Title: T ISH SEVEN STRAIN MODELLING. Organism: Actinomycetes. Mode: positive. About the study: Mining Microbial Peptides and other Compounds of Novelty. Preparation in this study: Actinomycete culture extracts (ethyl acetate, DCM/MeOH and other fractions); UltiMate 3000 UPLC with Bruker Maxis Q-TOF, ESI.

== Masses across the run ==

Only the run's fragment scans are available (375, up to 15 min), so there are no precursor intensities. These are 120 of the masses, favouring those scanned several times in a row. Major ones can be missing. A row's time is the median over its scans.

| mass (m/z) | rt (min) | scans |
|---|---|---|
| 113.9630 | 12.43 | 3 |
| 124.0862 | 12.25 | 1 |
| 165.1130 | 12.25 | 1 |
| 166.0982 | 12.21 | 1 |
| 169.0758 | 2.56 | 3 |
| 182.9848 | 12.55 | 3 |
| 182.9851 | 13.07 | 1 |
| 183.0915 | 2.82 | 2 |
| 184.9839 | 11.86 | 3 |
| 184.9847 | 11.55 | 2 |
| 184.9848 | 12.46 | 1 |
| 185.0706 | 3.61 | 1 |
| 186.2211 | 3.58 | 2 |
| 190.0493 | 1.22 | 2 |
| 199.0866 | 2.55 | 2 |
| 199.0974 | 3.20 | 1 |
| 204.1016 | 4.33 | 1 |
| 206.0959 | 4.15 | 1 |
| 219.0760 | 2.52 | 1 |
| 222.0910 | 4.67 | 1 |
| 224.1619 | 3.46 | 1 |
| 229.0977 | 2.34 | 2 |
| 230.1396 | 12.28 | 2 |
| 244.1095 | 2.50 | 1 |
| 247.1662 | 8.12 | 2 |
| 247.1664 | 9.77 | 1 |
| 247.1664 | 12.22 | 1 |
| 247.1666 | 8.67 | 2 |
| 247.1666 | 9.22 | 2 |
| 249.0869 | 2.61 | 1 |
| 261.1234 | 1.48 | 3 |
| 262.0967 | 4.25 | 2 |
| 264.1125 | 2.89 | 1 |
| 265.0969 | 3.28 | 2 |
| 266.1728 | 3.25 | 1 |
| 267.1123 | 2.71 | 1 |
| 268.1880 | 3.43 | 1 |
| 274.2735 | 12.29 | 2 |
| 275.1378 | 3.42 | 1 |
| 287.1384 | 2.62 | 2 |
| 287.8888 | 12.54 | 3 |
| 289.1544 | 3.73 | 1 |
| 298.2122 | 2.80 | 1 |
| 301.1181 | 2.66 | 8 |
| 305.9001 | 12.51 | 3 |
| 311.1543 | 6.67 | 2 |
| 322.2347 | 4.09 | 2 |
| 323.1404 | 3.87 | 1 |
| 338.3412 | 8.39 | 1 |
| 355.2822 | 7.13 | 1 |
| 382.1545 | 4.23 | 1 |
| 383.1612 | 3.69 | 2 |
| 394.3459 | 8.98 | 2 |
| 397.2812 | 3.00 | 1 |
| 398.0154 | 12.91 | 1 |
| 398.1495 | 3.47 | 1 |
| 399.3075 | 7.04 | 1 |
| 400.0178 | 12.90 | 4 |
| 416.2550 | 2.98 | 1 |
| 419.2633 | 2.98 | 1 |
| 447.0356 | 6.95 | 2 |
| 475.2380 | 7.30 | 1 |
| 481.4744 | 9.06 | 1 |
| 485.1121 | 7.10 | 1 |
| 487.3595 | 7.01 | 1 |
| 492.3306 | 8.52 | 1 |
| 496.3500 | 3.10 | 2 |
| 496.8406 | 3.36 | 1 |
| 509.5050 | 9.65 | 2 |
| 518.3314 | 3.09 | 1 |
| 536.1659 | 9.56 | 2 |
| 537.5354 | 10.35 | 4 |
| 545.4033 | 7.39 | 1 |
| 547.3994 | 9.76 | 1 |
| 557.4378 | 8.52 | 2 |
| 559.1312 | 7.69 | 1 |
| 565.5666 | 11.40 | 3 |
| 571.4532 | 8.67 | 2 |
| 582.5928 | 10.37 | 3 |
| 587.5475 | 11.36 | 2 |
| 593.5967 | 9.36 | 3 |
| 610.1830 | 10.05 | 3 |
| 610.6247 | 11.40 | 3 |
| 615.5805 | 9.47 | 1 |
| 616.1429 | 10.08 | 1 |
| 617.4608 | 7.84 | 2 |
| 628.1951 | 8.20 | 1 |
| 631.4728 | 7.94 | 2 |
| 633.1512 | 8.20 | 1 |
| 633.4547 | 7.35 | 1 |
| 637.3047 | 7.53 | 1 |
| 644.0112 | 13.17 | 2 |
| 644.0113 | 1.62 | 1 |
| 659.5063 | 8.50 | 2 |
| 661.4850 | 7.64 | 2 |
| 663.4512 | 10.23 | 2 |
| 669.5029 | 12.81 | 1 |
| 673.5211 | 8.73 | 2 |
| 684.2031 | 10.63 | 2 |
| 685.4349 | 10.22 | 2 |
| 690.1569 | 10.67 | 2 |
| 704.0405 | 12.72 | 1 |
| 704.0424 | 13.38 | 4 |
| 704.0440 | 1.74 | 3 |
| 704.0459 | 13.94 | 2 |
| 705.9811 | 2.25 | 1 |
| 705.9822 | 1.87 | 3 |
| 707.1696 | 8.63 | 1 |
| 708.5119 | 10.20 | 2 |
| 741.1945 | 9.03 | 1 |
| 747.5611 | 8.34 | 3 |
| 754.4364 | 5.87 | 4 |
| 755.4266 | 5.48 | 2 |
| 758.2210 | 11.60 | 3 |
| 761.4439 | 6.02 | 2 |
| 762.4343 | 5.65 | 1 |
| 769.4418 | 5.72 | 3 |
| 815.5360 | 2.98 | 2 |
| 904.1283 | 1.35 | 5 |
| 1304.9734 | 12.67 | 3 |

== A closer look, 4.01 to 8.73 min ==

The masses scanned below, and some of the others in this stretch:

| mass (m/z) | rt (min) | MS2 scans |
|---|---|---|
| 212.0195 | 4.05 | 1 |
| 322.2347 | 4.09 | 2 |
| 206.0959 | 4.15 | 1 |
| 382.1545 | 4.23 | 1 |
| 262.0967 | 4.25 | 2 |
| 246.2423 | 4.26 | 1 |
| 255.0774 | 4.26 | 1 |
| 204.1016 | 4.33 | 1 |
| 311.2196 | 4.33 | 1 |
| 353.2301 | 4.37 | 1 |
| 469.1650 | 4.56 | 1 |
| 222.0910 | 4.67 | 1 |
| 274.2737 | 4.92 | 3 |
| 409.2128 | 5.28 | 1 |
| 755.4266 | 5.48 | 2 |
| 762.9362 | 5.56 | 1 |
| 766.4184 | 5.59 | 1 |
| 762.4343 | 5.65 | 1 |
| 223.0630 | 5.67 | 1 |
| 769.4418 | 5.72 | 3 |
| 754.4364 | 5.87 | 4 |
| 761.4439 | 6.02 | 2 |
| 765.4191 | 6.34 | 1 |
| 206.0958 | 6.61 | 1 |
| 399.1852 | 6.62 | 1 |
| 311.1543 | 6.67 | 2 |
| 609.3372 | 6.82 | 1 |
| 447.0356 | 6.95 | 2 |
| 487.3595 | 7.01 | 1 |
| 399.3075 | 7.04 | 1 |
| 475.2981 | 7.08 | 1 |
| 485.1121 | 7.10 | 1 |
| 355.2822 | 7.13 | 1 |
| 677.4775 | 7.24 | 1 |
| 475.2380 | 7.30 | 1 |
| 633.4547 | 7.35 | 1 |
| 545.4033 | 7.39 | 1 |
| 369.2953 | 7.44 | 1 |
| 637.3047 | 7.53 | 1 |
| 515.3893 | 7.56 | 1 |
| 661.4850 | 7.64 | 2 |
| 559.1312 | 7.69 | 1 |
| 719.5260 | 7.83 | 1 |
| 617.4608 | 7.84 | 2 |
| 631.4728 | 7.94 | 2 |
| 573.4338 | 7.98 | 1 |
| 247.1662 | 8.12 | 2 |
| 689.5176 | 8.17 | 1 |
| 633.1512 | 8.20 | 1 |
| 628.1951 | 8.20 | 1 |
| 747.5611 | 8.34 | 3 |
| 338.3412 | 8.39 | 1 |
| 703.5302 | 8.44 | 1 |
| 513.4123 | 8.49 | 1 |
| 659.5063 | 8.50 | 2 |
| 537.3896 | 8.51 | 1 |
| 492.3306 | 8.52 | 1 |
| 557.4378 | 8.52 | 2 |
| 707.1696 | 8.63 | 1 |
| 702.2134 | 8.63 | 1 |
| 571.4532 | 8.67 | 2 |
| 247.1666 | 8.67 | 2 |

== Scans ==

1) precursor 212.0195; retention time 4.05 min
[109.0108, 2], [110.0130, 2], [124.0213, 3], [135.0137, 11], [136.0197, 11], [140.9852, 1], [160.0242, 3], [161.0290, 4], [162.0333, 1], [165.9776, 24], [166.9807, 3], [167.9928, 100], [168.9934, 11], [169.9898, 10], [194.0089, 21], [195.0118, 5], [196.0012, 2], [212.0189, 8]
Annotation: [M+H]+ of C9H9NOS2, probably 2-(1,3-benzothiazol-2-ylsulfanyl)ethanol, OCCSc1nc2ccccc2s1. Likely class: Benzothiazoles.
Annotated peaks:
- 165.9776 = C7H4NS2+
- 167.9928 = C7H6NS2+
- 194.0089 = C9H8NS2+
- 212.0189 = C9H10NOS2+ (precursor)
Structure candidates for C9H9NOS2 [M+H]+, most likely first:
- 2-(1,3-benzothiazol-2-ylsulfanyl)ethanol, OCCSc1nc2ccccc2s1 (0.72)
- 1-(1,3-benzothiazol-2-ylsulfanyl)ethanol, CC(O)Sc1nc2ccccc2s1 (0.03)
- 2-(2,1-benzothiazol-3-ylsulfanyl)ethanol, OCCSc1snc2ccccc12 (0.03)
- none of these (0.22)

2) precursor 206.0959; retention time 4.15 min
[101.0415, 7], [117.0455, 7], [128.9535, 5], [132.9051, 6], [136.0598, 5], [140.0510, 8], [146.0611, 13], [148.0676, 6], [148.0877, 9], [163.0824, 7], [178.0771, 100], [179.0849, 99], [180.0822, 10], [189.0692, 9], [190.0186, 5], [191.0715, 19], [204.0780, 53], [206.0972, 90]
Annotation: Ranked ion formulas (unconfirmed): C7H16N3O2S+ 0.11. Mass differences fit HCN to 179.0849.

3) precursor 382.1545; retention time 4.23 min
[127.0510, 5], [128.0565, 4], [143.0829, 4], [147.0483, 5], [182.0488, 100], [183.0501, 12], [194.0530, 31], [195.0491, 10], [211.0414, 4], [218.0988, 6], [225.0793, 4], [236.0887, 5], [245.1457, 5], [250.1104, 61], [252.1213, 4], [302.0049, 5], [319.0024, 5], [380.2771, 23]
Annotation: C16H24N5O4S+; most likely C16H23N5O4S as [M+H]+. No structure assigned.
Annotated peaks:
- 127.0510 = C5H7N2O2+
- 147.0483 = C6H11O2S+
- 211.0414 = C10H11O3S+
- 218.0988 = C13H16NS+
- 225.0793 = C9H13N4OS+
- 252.1213 = C13H18NO4+
Structure candidates for C16H23N5O4S [M+H]+, most likely first:
- CSc1nc(NCC=C(C)C)c2ncn(C3OC(CO)C(O)C3O)c2n1 (0.48)
- C=C(C)CCNc1nc(SC)nc2c1ncn2C1OC(CO)C(O)C1O (0.08)
- none of these (0.44)

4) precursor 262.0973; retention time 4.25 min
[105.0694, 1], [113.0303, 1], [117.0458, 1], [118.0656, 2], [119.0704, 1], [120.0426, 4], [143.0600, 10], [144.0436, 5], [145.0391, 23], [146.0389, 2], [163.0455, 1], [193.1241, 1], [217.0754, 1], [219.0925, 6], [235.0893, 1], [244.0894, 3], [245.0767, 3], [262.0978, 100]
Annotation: C16H12N3O+; most likely C16H11N3O as [M+H]+. No structure assigned.
Annotated peaks:
- 117.0458 = C7H5N2+
- 118.0656 = C8H8N+
- 143.0600 = C9H7N2+
- 144.0436 = C9H6NO+
- 145.0391 = C8H5N2O+
- 219.0925 = C15H11N2+
- 262.0978 = C16H12N3O+ (precursor)
Structure candidates for C16H11N3O [M+H]+, most likely first:
- 2-(1H-indol-3-yl)quinazolin-4-(3H)-one, O=c1[nH]c(-c2c[nH]c3ccccc23)nc2ccccc12 (0.18)
- 2-(1H-indol-2-yl)-4aH-quinazolin-4-one, O=C1N=C(c2cc3ccccc3[nH]2)N=C2C=CC=CC12 (0.14)
- none of these (0.68)

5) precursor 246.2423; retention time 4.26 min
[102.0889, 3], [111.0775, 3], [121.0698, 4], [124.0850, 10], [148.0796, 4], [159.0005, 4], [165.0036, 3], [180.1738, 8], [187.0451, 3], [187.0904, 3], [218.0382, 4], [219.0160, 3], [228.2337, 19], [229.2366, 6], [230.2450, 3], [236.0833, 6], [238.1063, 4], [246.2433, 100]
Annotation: Ion formula C14H32NO2+; adduct and structure open.

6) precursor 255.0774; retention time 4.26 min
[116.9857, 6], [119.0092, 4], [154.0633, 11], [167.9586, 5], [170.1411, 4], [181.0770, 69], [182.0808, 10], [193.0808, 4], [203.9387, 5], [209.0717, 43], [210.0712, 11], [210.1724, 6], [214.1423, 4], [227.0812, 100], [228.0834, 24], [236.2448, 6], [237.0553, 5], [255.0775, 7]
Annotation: Ranked ion formulas (unconfirmed): C14H11N2O3+ 0.55; C12H16O4P+ 0.34. If right, neutral C14H10N2O3, [M+H]+. If C14H11N2O3+: assigned product ions: 227.0812 C13H11N2O2+, 209.0717 C13H9N2O+, 181.0770 C12H9N2+. Mass differences fit CO to 227.0812, CH2O2 to 209.0717, C2H2O3 to 181.0770.

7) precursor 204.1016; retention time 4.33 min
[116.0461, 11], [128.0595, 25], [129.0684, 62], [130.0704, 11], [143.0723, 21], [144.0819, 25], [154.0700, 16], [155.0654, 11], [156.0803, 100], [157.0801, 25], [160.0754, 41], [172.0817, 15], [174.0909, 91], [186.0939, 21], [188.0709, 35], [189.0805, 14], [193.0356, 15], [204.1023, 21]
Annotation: C12H14NO2+; most likely C12H13NO2 as [M+H]+. No structure assigned.
Annotated peaks:
- 129.0684 = C10H9+
- 156.0803 = C11H10N+
- 160.0754 = C10H10NO+
- 174.0909 = C11H12NO+
- 188.0709 = C11H10NO2+
- 204.1023 = C12H14NO2+ (precursor)

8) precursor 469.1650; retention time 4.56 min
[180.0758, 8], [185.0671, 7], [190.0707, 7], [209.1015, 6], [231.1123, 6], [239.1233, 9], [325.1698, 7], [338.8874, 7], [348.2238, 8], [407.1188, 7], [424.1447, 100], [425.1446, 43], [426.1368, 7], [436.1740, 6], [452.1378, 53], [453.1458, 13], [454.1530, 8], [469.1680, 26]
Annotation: Mass differences fit NH3 to 452.1378, CH3NO to 424.1447.

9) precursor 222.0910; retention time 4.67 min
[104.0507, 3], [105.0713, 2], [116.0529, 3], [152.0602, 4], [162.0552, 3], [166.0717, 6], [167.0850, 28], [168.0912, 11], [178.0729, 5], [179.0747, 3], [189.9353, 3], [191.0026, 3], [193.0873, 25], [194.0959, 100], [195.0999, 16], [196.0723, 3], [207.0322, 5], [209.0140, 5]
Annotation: C15H12NO+; most likely C15H11NO as [M+H]+. No structure assigned.
Annotated peaks:
- 167.0850 = C13H11+
- 194.0959 = C14H12N+
Structure candidates for C15H11NO [M+H]+, most likely first:
- 6-phenyl-1H-indole-4-carbaldehyde, O=Cc1cc(-c2ccccc2)cc2[nH]ccc12 (0.08)
- 3-(1H-indol-5-yl)benzaldehyde, O=Cc1cccc(-c2ccc3[nH]ccc3c2)c1 (0.04)
- none of these (0.88)

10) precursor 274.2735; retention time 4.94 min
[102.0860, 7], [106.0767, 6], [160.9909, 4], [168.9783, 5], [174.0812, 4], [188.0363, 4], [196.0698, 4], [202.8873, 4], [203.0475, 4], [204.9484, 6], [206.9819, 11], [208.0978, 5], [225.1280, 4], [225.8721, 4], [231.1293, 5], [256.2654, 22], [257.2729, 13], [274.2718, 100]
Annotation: Tentative composition C16H36NO2+.

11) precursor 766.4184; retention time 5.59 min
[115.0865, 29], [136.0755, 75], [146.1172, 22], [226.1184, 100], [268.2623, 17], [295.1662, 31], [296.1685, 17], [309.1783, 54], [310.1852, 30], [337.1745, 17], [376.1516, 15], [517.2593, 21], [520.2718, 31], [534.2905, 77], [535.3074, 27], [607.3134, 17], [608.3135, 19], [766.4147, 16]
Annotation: Small ions: 115.0865 C5H11N2O+.

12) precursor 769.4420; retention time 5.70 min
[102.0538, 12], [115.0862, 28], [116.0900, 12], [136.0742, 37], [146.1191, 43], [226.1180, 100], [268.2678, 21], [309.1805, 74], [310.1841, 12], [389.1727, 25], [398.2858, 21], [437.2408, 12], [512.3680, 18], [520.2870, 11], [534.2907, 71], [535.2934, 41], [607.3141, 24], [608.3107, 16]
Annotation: Small ions: 115.0862 C5H11N2O+, 102.0538 C4H8NO2+.

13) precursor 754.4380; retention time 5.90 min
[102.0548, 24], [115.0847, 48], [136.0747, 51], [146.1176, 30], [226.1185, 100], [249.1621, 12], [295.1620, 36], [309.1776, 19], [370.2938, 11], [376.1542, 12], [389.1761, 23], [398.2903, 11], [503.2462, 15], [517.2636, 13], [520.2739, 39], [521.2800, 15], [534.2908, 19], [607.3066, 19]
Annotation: Small ions: 102.0548 C4H8NO2+.

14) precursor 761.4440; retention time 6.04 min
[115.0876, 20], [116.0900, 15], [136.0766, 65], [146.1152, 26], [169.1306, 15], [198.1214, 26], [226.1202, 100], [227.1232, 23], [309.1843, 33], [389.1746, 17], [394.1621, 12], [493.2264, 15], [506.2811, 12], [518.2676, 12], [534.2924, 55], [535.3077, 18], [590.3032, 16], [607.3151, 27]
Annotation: Small ions: 136.0766 C8H10NO+, 115.0876 C5H11N2O+. Commonly read as 136.0766 (tyrosine immonium), though other structures fit.

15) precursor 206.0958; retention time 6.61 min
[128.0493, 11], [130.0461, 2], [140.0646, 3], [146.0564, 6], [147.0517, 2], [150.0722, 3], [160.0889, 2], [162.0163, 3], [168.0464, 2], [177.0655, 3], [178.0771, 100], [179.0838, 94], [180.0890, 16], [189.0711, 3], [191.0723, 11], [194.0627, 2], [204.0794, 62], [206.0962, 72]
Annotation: C15H12N+; most likely C15H11N as [M+H]+. No structure assigned.
Annotated peaks:
- 128.0493 = C9H6N+
- 179.0838 = C14H11+
- 206.0962 = C15H12N+ (precursor)

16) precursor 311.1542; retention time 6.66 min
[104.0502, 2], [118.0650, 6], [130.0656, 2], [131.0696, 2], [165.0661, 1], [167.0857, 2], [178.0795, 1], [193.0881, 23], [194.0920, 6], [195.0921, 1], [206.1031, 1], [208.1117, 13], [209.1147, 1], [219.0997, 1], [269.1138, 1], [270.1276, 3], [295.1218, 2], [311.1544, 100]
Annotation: C22H19N2+; most likely C22H18N2 as [M+H]+. No structure assigned.
Annotated peaks:
- 104.0502 = C7H6N+
- 118.0650 = C8H8N+
- 130.0656 = C9H8N+
- 167.0857 = C13H11+
- 208.1117 = C15H14N+
- 270.1276 = C20H16N+
- 295.1218 = C21H15N2+
- 311.1544 = C22H19N2+ (precursor)

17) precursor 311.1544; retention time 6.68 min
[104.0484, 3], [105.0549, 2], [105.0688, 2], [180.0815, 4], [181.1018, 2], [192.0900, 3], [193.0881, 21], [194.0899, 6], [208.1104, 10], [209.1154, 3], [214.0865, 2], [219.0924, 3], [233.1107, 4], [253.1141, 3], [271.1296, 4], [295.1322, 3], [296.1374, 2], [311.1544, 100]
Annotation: C22H19N2+; most likely C22H18N2 as [M+H]+. No structure assigned.
Annotated peaks:
- 104.0484 = C7H6N+
- 105.0688 = C8H9+
- 180.0815 = C13H10N+
- 181.1018 = C14H13+
- 208.1104 = C15H14N+
- 219.0924 = C15H11N2+
- 311.1544 = C22H19N2+ (precursor)

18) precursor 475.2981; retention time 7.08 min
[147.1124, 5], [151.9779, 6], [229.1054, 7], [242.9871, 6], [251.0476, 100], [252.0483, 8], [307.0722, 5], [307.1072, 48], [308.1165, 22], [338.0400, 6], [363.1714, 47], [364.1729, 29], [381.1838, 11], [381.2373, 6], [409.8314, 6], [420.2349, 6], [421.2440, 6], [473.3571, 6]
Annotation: C28H44O4P+; most likely C28H43O4P as [M+H]+. No structure assigned.

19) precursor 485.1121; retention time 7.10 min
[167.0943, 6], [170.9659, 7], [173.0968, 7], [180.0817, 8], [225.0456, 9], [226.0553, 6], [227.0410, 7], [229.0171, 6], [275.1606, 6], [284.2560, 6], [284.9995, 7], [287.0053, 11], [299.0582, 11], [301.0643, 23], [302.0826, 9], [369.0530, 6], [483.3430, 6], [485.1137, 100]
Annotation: Tentative composition C23H21F3N2NaO3S+. Another ion of the same compound would help confirm this.
Annotated peaks:
- 167.0943 = C7H13FN2Na+
- 485.1137 = C23H21F3N2NaO3S+ (precursor)

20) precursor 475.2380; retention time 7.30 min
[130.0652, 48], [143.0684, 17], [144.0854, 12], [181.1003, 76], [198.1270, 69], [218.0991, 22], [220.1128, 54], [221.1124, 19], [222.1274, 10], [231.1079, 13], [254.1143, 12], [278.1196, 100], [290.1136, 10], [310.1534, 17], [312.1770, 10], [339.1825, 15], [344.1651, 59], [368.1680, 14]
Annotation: Ion formula C32H31N2O2+; adduct and structure open.
Annotated peaks:
- 130.0652 = C9H8N+
- 181.1003 = C14H13+
- 198.1270 = C14H16N+
- 220.1128 = C16H14N+
- 222.1274 = C16H16N+
- 339.1825 = C24H23N2+
- 344.1651 = C23H22NO2+

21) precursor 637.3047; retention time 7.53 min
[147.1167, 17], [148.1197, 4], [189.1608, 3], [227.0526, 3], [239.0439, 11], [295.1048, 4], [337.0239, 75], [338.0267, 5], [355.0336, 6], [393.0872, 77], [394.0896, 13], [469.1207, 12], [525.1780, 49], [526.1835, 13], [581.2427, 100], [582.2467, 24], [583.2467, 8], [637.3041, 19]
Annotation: Tentative composition C33H51O8P2+.
Annotated peaks:
- 147.1167 = C11H15+
- 239.0439 = C4H17O7P2+
- 393.0872 = C15H23O8P2+
- 525.1780 = C25H35O8P2+
- 581.2427 = C29H43O8P2+
- 637.3041 = C33H51O8P2+ (precursor)
Structure candidates for C33H50O8P2 [M+H]+, most likely first:
- CC(C)(C)c1ccc(OP2(=O)OCC3(CO2)COP(=O)(Oc2ccc(C(C)(C)C)cc2C(C)(C)C)OC3)c(C(C)(C)C)c1 (0.47)
- none of these (0.53)

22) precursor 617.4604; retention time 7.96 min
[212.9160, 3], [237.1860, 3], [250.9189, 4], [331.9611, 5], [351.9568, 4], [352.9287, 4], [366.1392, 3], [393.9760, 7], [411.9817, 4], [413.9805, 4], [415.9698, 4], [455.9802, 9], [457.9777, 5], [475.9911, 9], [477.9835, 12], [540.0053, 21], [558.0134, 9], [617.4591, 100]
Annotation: Tentative composition C32H66NaO9+. Another ion of the same compound would help confirm this.

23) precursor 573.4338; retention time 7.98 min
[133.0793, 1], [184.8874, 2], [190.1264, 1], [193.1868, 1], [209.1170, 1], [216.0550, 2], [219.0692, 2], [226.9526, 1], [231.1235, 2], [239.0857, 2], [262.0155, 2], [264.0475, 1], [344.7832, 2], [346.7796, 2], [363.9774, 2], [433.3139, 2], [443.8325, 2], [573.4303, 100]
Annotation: Ion formula C30H62NaO8+; adduct and structure open. Another ion of the same compound would help confirm this.

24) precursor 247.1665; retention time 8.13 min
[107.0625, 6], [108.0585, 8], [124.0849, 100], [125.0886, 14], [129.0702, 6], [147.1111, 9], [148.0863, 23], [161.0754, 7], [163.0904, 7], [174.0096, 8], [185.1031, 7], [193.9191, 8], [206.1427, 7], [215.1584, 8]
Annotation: Tentative composition C12H19N6+. A better scan would help confirm this. Some main peaks are unassigned, so the spectrum may be mixed.

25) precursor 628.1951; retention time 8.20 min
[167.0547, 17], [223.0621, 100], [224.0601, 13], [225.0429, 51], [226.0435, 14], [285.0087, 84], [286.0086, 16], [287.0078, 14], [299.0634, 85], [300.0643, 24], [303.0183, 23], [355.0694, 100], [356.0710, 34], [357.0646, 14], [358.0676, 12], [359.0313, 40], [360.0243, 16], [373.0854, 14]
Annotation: Reads as siloxane background ion.

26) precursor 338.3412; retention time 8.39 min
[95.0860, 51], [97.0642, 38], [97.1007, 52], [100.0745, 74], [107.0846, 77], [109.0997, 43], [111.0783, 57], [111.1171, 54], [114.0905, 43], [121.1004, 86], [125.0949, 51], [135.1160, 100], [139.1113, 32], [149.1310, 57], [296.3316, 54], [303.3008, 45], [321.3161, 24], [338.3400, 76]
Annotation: C22H44NO+; most likely C22H43NO as [M+H]+. No structure assigned.
Annotated peaks:
- 95.0860 = C7H11+
- 97.0642 = C6H9O+
- 97.1007 = C7H13+
- 100.0745 = C5H10NO+
- 107.0846 = C8H11+
- 109.0997 = C8H13+
- 111.1171 = C8H15+
- 114.0905 = C6H12NO+
- 121.1004 = C9H13+
- 125.0949 = C8H13O+
- 135.1160 = C10H15+
- 139.1113 = C9H15O+
- 149.1310 = C11H17+
- 296.3316 = C20H42N+
- 321.3161 = C22H41O+
- 338.3400 = C22H44NO+ (precursor)

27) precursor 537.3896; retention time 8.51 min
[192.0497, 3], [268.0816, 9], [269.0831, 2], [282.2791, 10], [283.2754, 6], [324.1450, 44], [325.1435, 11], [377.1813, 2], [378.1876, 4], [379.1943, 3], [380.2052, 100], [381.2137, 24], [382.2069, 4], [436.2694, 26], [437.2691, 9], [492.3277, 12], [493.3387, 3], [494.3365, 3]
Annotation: Ranked ion formulas (unconfirmed): C30H53N2O6+ 0.19.

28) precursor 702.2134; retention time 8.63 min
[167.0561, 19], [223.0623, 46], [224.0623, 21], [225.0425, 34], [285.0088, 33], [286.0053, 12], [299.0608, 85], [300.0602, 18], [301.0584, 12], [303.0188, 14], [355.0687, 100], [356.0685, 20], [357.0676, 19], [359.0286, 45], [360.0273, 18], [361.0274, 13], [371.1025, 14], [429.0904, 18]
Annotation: Reads as siloxane background ion.

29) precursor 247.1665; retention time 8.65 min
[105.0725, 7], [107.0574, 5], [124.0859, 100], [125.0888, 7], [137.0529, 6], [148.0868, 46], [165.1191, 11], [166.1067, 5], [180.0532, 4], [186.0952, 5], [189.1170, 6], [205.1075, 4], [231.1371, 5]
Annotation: Tentative composition C12H19N6+. A better scan would help confirm this.
Annotated peaks:
- 124.0859 = C6H10N3+
- 148.0868 = C8H10N3+

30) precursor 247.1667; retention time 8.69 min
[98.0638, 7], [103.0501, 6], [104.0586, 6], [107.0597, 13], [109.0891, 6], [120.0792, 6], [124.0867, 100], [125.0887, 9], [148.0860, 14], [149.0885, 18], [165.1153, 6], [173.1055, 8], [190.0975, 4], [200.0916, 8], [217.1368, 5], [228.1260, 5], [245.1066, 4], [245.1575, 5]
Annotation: Tentative composition C12H19N6+. A better scan would help confirm this.
Annotated peaks:
- 107.0597 = C6H7N2+
- 120.0792 = C8H10N+
- 124.0867 = C6H10N3+
- 148.0860 = C8H10N3+

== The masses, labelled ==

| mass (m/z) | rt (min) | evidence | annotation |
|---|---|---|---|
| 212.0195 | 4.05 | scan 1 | likely 2-(1,3-benzothiazol-2-ylsulfanyl)ethanol, C9H9NOS2 [M+H]+, usually a lab contaminant |
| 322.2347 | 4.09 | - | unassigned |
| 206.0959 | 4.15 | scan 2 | unassigned |
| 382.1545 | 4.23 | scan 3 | probably C16H23N5O4S [M+H]+ |
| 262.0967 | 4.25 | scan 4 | probably C16H11N3O [M+H]+ |
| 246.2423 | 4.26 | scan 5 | probably C14H32NO2+ |
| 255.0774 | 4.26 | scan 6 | unassigned |
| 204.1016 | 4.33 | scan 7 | probably C12H13NO2 [M+H]+ |
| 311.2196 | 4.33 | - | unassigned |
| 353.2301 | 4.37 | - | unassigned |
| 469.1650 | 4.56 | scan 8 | unassigned |
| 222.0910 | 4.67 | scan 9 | probably C15H11NO [M+H]+ |
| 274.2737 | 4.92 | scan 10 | tentatively C16H36NO2+ |
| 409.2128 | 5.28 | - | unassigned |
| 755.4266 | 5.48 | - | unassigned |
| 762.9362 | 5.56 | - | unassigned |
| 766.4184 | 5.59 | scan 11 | unassigned |
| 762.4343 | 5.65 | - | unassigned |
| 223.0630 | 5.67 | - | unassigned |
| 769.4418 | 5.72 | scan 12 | unassigned |
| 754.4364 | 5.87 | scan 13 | unassigned |
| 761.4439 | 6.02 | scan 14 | unassigned |
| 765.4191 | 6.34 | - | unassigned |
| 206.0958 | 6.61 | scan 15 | probably C15H11N [M+H]+ |
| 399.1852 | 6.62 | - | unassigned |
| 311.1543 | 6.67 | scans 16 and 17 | probably C22H18N2 [M+H]+ |
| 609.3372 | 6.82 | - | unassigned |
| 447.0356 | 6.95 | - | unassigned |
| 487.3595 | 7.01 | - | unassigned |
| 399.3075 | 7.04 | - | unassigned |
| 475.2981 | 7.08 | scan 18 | probably C28H43O4P [M+H]+ |
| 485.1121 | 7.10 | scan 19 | tentatively C23H21F3N2NaO3S+ |
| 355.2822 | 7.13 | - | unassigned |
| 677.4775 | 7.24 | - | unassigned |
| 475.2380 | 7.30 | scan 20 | C32H31N2O2+ |
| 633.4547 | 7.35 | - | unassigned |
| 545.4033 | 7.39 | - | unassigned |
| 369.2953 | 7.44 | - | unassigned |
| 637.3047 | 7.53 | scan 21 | tentatively C33H51O8P2+ |
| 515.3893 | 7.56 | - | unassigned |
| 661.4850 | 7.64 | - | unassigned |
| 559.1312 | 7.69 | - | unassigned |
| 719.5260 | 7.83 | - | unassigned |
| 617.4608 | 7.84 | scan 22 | tentatively C32H66NaO9+ |
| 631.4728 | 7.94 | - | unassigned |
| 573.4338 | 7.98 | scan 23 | probably C30H62NaO8+ |
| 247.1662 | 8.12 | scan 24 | tentatively C12H19N6+ (the spectrum may be mixed) |
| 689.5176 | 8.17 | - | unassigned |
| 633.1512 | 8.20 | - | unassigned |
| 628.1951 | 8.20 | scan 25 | probably a siloxane background ion |
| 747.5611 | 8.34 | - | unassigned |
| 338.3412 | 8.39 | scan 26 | probably C22H43NO [M+H]+ |
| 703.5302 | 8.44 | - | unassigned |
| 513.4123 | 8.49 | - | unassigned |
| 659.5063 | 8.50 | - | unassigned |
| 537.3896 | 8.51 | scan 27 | unassigned |
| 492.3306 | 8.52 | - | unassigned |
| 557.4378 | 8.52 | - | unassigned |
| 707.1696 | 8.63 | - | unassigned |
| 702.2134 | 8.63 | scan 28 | probably a siloxane background ion |
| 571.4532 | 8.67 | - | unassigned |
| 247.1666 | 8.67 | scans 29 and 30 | tentatively C12H19N6+ |